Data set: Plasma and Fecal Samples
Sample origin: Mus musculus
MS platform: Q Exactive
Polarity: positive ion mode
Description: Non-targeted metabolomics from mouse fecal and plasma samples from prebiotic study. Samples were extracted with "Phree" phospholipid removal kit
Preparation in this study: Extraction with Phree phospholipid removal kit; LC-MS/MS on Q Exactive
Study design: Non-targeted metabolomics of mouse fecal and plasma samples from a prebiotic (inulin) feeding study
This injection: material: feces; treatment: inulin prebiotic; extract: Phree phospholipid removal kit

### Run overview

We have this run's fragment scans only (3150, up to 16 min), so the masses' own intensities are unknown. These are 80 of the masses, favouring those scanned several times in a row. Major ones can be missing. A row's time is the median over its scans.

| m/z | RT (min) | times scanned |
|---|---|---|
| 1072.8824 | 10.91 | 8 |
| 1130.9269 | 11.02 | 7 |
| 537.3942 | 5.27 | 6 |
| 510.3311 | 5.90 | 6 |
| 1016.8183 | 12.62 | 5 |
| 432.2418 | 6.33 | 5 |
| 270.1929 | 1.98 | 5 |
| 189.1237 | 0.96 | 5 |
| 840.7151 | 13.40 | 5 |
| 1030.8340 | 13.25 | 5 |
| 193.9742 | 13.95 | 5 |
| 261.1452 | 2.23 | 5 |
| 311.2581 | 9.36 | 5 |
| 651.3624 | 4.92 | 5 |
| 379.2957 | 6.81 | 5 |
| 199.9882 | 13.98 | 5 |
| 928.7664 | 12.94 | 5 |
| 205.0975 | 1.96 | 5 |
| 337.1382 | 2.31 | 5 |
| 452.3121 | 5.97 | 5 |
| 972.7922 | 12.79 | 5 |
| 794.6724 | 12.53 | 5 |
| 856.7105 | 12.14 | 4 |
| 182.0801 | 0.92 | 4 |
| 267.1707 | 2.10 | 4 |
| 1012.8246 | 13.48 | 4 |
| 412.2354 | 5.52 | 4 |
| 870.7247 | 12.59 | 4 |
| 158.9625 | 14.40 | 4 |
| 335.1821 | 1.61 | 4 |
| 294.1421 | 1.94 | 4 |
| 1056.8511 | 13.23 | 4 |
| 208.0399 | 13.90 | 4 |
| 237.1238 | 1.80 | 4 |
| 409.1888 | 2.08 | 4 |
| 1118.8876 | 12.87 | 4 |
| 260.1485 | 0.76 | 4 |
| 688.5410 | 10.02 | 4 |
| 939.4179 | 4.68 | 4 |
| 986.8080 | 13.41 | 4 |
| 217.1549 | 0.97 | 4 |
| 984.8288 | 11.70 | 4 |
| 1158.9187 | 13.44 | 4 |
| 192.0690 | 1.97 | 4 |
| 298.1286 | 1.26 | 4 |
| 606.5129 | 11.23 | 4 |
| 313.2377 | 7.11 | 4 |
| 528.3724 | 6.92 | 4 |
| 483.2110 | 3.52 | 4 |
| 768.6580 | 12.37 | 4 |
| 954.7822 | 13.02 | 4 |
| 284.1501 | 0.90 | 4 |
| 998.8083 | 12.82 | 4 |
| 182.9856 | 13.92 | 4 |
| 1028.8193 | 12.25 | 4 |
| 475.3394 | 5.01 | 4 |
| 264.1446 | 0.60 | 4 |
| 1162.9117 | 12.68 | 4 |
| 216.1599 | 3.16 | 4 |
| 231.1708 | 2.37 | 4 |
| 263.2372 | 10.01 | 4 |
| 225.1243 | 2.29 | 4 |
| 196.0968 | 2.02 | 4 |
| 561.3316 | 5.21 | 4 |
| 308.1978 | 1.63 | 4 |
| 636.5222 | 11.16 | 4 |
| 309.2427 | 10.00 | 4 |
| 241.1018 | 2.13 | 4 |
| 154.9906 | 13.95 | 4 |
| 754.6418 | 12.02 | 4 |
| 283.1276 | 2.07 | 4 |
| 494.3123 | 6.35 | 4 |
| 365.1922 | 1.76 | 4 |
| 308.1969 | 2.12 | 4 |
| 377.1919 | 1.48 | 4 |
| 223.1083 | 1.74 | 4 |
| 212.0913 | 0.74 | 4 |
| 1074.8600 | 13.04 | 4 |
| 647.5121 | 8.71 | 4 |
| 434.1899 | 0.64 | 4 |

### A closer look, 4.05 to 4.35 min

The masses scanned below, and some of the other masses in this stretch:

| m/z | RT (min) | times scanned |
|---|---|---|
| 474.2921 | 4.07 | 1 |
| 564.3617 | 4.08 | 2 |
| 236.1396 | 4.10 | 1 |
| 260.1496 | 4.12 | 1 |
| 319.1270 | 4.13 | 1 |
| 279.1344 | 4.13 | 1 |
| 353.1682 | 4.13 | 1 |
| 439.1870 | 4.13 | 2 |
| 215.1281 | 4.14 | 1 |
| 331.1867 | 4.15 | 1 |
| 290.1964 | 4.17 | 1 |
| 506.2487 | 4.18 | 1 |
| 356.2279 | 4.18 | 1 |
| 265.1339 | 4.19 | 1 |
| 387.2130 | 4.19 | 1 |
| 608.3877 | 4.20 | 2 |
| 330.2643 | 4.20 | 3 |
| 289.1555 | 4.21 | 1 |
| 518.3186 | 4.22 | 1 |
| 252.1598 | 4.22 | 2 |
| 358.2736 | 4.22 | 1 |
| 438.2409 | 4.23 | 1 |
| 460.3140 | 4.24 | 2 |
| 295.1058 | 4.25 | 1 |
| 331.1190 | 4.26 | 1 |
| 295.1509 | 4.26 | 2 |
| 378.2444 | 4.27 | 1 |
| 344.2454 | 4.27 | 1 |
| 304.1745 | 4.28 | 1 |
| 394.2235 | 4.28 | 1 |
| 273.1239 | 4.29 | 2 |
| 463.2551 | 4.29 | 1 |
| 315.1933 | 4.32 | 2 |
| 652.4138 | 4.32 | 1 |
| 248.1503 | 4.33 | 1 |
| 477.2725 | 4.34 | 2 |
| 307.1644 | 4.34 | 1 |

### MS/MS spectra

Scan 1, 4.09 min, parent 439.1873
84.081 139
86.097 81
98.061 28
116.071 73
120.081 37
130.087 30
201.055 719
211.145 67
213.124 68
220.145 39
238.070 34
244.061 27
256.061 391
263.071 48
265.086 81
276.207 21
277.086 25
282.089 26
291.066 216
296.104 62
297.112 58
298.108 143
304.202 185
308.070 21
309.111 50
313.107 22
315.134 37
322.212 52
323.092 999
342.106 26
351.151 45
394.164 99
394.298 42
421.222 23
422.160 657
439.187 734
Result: Composition C24H27N2O6+; not identified further. (p = 0.97).
Fragment ions: 84.081 C5H10N+; 86.097 C5H12N+; 116.071 C5H10NO2+; 201.055 C12H9O3+; 211.145 C11H19N2O2+; 213.124 C10H17N2O3+; 256.061 C14H10NO4+; 263.071 C17H11O3+; 265.086 C17H13O3+; 291.066 C18H11O4+; 297.112 C18H17O4+; 298.108 C17H16NO4+; 323.092 C19H15O5+; 394.164 C23H24NO5+ (CH3NO lost); 422.160 C24H24NO6+ (NH3 lost); 439.187 C24H27N2O6+ (precursor)

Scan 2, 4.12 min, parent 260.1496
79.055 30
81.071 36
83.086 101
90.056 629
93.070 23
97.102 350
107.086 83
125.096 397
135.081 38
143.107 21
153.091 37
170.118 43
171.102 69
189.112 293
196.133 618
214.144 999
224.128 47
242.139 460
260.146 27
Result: Likely formula C12H21NO5 ([M+H]+, ion C12H22NO5+). (p = 0.98). Likely class: Carboxylic acids and derivatives.
Candidates for C12H21NO5 [M+H]+, with the chance of each: CC(NC(=O)CCCCCCCC(=O)O)C(=O)O (in silico) 0.20; none of these 0.80
Fragment ions: 83.086 C6H11+; 90.056 C3H8NO2+; 97.102 C7H13+; 107.086 C8H11+; 125.096 C8H13O+; 170.118 C9H16NO2+ (C3H6O3 lost); 171.102 C9H15O3+ (C3H7NO2 lost); 189.112 C9H17O4+ (C3H5NO lost); 196.133 C11H18NO2+ (CH2O2 + H2O lost); 214.144 C11H20NO3+ (CH2O2 lost); 224.128 C12H18NO3+ (2 H2O lost); 242.139 C12H20NO4+ (H2O lost)

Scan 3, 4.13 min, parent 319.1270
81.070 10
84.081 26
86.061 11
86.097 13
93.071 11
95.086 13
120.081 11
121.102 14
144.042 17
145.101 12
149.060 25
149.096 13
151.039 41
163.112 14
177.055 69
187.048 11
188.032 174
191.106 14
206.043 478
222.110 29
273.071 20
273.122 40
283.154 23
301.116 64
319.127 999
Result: Likely formula C14H20N2O5 ([M+Na]+, ion C14H20N2NaO5+). (p = 0.94). Likely class: Carboxylic acids and derivatives.
Candidates for C14H20N2O5 [M+Na]+, with the chance of each: CCC(C)C(NC(=O)CCCN1C(=O)C=CC1=O)C(=O)O (in silico) 0.06; CC(C)CC(NC(=O)CCCN1C(=O)C=CC1=O)C(=O)O (in silico) 0.05; none of these 0.89
Fragment ions: 84.081 C5H10N+; 149.060 C9H9O2+; 151.039 C8H7O3+; 177.055 C10H9O3+; 188.032 C8H7NNaO3+; 206.043 C8H9NNaO4+; 222.110 C10H17NNaO3+ (C4H3NO2 lost); 273.122 C13H18N2NaO3+ (CH2O2 lost); 301.116 C14H18N2NaO4+ (H2O lost); 319.127 C14H20N2NaO5+ (precursor)

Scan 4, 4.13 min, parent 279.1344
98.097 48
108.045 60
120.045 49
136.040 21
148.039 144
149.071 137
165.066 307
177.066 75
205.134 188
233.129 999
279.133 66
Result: Composition C14H19N2O4+; not identified further. (p = 0.99). Likely class: Carboxylic acids and derivatives.
Fragment ions: 98.097 C6H12N+; 108.045 C6H6NO+; 120.045 C7H6NO+; 148.039 C8H6NO2+; 149.071 C8H9N2O+; 165.066 C8H9N2O2+; 177.066 C9H9N2O2+; 205.134 C12H17N2O+ (C2H2O3 lost); 233.129 C13H17N2O2+ (CH2O2 lost); 279.133 C14H19N2O4+ (precursor)

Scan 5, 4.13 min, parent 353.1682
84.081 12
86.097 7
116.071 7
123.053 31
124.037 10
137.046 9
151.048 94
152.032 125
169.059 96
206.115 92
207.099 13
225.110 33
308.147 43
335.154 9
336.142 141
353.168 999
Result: Likely formula C15H26N2O6 ([M+Na]+, ion C15H26N2NaO6+). (p = 0.98). Likely class: Carboxylic acids and derivatives.
Candidates for C15H26N2O6 [M+Na]+, with the chance of each: NC(=O)CCC(NC(=O)CCCCCCCCC(=O)O)C(=O)O (in silico) 0.21; none of these 0.79
Fragment ions: 84.081 C5H10N+; 86.097 C5H12N+; 116.071 C5H10NO2+; 123.053 C4H8N2NaO+; 124.037 C4H7NNaO2+; 151.048 C5H8N2NaO2+; 152.032 C5H7NNaO3+; 169.059 C5H10N2NaO3+; 206.115 C10H17NNaO2+; 207.099 C10H16NaO3+; 225.110 C10H18NaO4+; 308.147 C14H23NNaO5+ (CH3NO lost); 336.142 C15H23NNaO6+ (NH3 lost); 353.168 C15H26N2NaO6+ (precursor)

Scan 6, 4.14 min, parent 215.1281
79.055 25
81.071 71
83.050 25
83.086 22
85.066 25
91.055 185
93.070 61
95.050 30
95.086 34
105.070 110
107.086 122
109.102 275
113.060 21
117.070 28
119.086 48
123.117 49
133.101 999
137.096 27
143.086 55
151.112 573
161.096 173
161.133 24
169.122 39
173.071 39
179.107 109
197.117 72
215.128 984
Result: Formula C11H18O4, ion [M+H]+. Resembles 2-Undecenedioic acid (C(=CC(=O)O)CCCCCCCC(=O)O) but not peak for peak; possibly an isomer. In shorthand, FA 11:2;O2. (Lipids and lipid-like molecules > Fatty Acyls).
Fragment ions: 79.055 C6H7+; 81.071 C6H9+; 83.050 C5H7O+; 85.066 C5H9O+; 91.055 C7H7+; 93.070 C7H9+; 95.050 C6H7O+; 105.070 C8H9+; 107.086 C8H11+; 109.102 C8H13+; 113.060 C6H9O2+; 123.117 C9H15+ (C2H4O4 lost); 133.101 C10H13+; 151.112 C10H15O+ (CH2O2 + H2O lost); 215.128 C11H19O4+ (precursor)

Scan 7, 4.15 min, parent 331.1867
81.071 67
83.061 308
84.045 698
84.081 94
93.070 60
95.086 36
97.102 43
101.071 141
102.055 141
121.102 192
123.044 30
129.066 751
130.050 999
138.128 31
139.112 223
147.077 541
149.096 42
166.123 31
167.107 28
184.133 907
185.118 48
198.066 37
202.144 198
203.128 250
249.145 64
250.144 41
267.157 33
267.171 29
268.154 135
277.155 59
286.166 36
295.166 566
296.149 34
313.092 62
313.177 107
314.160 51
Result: Elutes with scan 5, and the two masses fit one molecule, C15H26N2O6, as [M+Na]+ there and [M+H]+ here. So this ion is probably C15H27N2O6+.
Candidates for C15H26N2O6 [M+H]+, with the chance of each: NC(=O)CCC(NC(=O)CCCCCCCCC(=O)O)C(=O)O (in silico) 0.12; none of these 0.88
Fragment ions: 81.071 C6H9+; 83.061 C4H7N2+; 84.045 C4H6NO+; 84.081 C5H10N+; 93.070 C7H9+; 97.102 C7H13+; 101.071 C4H9N2O+; 102.055 C4H8NO2+; 121.102 C9H13+; 129.066 C5H9N2O2+; 130.050 C5H8NO3+; 139.112 C9H15O+; 147.077 C5H11N2O3+; 149.096 C10H13O+; 184.133 C10H18NO2+; 185.118 C10H17O3+; 202.144 C10H20NO3+; 203.128 C10H19O4+; 249.145 C10H21N2O5+ (C5H6O lost); 250.144 C14H20NO3+; 268.154 C14H22NO4+ (CH5NO2 lost); 277.155 C15H21N2O3+ (3 H2O lost); 295.166 C15H23N2O4+ (2 H2O lost); 313.177 C15H25N2O5+ (H2O lost); 314.160 C15H24NO6+ (NH3 lost)

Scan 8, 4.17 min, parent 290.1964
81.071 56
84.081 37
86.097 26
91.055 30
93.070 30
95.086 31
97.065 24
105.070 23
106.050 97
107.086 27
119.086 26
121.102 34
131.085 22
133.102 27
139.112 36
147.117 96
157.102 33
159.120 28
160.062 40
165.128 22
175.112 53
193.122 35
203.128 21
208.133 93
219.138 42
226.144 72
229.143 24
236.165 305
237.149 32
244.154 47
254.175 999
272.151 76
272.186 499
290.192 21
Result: Likely formula C14H27NO5 ([M+H]+, ion C14H28NO5+). (p = 0.74).
Fragment ions: 81.071 C6H9+; 106.050 C3H8NO3+; 147.117 C11H15+; 175.112 C12H15O+; 208.133 C12H18NO2+; 219.138 C14H19O2+; 226.144 C12H20NO3+; 236.165 C14H22NO2+ (3 H2O lost); 244.154 C12H22NO4+ (C2H6O lost); 254.175 C14H24NO3+ (2 H2O lost); 272.186 C14H26NO4+ (H2O lost)

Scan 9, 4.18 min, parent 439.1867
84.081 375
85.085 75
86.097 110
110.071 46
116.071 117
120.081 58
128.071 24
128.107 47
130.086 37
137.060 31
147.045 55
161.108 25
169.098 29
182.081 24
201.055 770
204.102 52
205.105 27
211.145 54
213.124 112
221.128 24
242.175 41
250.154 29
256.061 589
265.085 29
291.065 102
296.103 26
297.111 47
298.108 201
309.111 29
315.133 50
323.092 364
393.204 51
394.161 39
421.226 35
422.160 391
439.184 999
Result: Mass differences fit NH3 to 422.160. Candidate ion formulas, none certain: C24H27N2O6+, score 0.72. If C24H27N2O6+: fragments: 422.160 C24H24NO6+, 323.092 C19H15O5+, 315.133 C17H19N2O4+, 298.108 C17H16NO4+, 297.111 C18H17O4+, 291.065 C18H11O4+, 256.061 C14H10NO4+, 213.124 C10H17N2O3+, 211.145 C11H19N2O2+, 204.102 C12H14NO2+, 201.055 C12H9O3+, 147.045 C9H7O2+, 137.060 C8H9O2+, 130.086 C6H12NO2+, 128.107 C7H14NO+, 120.081 C8H10N+, 116.071 C5H10NO2+, 86.097 C5H12N+, 84.081 C5H10N+.

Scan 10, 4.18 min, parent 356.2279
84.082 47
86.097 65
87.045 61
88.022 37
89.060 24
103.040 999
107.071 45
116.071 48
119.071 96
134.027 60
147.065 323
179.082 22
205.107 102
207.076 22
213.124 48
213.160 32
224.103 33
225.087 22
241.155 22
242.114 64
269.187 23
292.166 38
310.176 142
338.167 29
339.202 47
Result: Likely formula C15H30O8 ([M+NH4]+, ion C15H34NO8+). (p = 0.92).
Fragment ions: 87.045 C4H7O2+; 103.040 C4H7O3+; 107.071 C4H11O3+; 119.071 C5H11O3+; 147.065 C6H11O4+; 339.202 C15H31O8+ (NH3 lost)

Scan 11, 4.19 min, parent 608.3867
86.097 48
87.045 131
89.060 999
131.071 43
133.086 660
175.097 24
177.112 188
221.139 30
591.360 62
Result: C26H54O14, [M+NH4]+: HO-PEG13-OH or an isomer (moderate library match). OCCOCCOCCOCCOCCOCCOCCOCCOCCOCCOCCOCCOCCO.
Fragment ions: 87.045 C4H7O2+; 89.060 C4H9O2+; 133.086 C6H13O3+; 177.112 C8H17O4+; 221.139 C10H21O5+

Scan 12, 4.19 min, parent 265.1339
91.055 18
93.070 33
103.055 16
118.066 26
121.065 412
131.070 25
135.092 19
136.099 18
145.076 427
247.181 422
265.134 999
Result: Likely formula C17H16N2O ([M+H]+, ion C17H17N2O+). (p = 0.87).
Candidates for C17H16N2O [M+H]+, with the chance of each: Oc1ccc(CCN=Cc2c[nH]c3ccccc23)cc1 (in silico) 0.13; none of these 0.87
Fragment ions: 91.055 C7H7+; 93.070 C7H9+; 118.066 C8H8N+; 121.065 C8H9O+; 135.092 C8H11N2+; 145.076 C9H9N2+; 265.134 C17H17N2O+ (precursor)

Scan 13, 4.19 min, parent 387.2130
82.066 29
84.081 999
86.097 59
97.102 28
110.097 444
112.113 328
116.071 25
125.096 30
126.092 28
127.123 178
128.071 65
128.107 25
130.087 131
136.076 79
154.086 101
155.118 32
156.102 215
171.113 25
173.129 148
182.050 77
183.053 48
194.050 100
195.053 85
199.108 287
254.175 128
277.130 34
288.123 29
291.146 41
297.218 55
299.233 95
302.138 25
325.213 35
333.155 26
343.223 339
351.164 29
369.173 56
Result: Mass differences fit CO2 to 343.223. Fragments with one fitting formula: 136.076 C8H10NO+, 127.123 C7H15N2+, 112.113 C7H14N+, 110.097 C7H12N+, 86.097 C5H12N+, 84.081 C5H10N+. Candidate ion formulas, none certain: C18H31N2O7+, score 0.38.

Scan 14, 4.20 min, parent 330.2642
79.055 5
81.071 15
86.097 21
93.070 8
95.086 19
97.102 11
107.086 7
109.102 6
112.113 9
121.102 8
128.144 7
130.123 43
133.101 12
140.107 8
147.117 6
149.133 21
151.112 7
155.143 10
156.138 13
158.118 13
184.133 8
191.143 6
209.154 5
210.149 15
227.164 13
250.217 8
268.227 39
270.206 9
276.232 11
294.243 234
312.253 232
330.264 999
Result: Likely formula C18H35NO4 ([M+H]+, ion C18H36NO4+). (p = 0.83).
Fragment ions: 81.071 C6H9+; 86.097 C5H12N+; 95.086 C7H11+; 97.102 C7H13+; 130.123 C7H16NO+; 133.101 C10H13+; 149.133 C11H17+; 155.143 C10H19O+; 156.138 C9H18NO+; 158.118 C8H16NO2+; 227.164 C13H23O3+; 268.227 C16H30NO2+ (C2H6O2 lost); 276.232 C18H30NO+ (3 H2O lost); 294.243 C18H32NO2+ (2 H2O lost); 312.253 C18H34NO3+ (H2O lost); 330.264 C18H36NO4+ (precursor)

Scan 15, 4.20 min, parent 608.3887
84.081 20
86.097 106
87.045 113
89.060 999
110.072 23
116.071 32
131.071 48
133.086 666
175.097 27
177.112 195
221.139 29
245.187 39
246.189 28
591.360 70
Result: Composition C26H58NO14+; not identified further. (p = 0.99). Likely class: Organooxygen compounds.
Fragment ions: 87.045 C4H7O2+; 89.060 C4H9O2+; 131.071 C6H11O3+; 133.086 C6H13O3+; 177.112 C8H17O4+; 591.360 C26H55O14+ (NH3 lost)

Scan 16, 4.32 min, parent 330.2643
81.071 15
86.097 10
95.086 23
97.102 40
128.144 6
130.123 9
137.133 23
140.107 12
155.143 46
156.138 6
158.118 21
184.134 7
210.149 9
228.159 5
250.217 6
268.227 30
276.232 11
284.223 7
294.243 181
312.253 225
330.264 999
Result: Likely formula C18H35NO4 ([M+H]+, ion C18H36NO4+). (p = 0.85).
Fragment ions: 81.071 C6H9+; 86.097 C5H12N+; 95.086 C7H11+; 97.102 C7H13+; 130.123 C7H16NO+; 137.133 C10H17+; 140.107 C8H14NO+; 155.143 C10H19O+; 158.118 C8H16NO2+; 268.227 C16H30NO2+ (C2H6O2 lost); 276.232 C18H30NO+ (3 H2O lost); 294.243 C18H32NO2+ (2 H2O lost); 312.253 C18H34NO3+ (H2O lost); 330.264 C18H36NO4+ (precursor)

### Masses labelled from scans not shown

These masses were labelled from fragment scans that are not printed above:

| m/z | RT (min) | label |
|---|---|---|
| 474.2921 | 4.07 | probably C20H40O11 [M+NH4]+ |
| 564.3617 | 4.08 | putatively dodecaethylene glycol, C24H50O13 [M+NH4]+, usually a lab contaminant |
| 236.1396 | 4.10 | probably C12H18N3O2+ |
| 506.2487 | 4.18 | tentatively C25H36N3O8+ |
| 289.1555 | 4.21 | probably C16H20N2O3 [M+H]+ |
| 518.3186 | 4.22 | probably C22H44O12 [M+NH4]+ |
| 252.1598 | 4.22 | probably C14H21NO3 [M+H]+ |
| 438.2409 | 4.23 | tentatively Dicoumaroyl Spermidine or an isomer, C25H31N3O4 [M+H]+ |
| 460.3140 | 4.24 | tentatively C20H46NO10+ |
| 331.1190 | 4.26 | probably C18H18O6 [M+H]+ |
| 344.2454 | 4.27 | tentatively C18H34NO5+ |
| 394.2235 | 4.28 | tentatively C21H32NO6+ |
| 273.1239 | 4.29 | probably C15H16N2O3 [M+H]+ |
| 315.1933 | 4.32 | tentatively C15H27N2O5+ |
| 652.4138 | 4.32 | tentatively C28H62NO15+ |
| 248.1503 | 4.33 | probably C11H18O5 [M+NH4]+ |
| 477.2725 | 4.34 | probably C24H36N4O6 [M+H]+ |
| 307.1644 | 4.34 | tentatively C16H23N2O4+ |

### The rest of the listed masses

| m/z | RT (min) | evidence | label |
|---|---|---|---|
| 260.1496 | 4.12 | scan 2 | probably C12H21NO5 [M+H]+ |
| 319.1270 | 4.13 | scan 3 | probably C14H20N2O5 [M+Na]+ |
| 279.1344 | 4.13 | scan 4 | C14H19N2O4+ |
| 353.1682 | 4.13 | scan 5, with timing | probably [M+Na]+ of the molecule that gives 331.1867 (C15H26N2O6) |
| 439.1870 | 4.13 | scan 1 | C24H27N2O6+ |
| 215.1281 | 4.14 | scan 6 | tentatively 2-Undecenedioic acid or an isomer, C11H18O4 [M+H]+ |
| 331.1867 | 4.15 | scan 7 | probably C15H26N2O6 [M+H]+ |
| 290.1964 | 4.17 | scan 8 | probably C14H27NO5 [M+H]+ |
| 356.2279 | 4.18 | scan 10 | probably C15H30O8 [M+NH4]+ |
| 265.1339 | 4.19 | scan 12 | probably C17H16N2O [M+H]+ |
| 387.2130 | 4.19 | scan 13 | unlabelled |
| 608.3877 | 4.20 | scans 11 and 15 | tentatively HO-PEG13-OH or an isomer, C26H54O14 [M+NH4]+, usually a lab contaminant |
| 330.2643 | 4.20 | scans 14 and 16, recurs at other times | probably C18H35NO4 [M+H]+ (perhaps background, or a peak's tail) |
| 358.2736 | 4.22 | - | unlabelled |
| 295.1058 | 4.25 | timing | probably [M+Na]+ of the molecule that gives 273.1239 (C15H16N2O3) |
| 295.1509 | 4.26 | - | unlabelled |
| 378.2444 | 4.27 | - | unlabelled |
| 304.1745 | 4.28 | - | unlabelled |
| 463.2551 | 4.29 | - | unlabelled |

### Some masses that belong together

- At 4.15 min, 2 masses probably come from one molecule, C15H26N2O6: 331.1867 [M+H]+ and 353.1682 [M+Na]+.
- At 4.29 min, 2 masses probably come from one molecule, C15H16N2O3: 273.1239 [M+H]+ and 295.1058 [M+Na]+.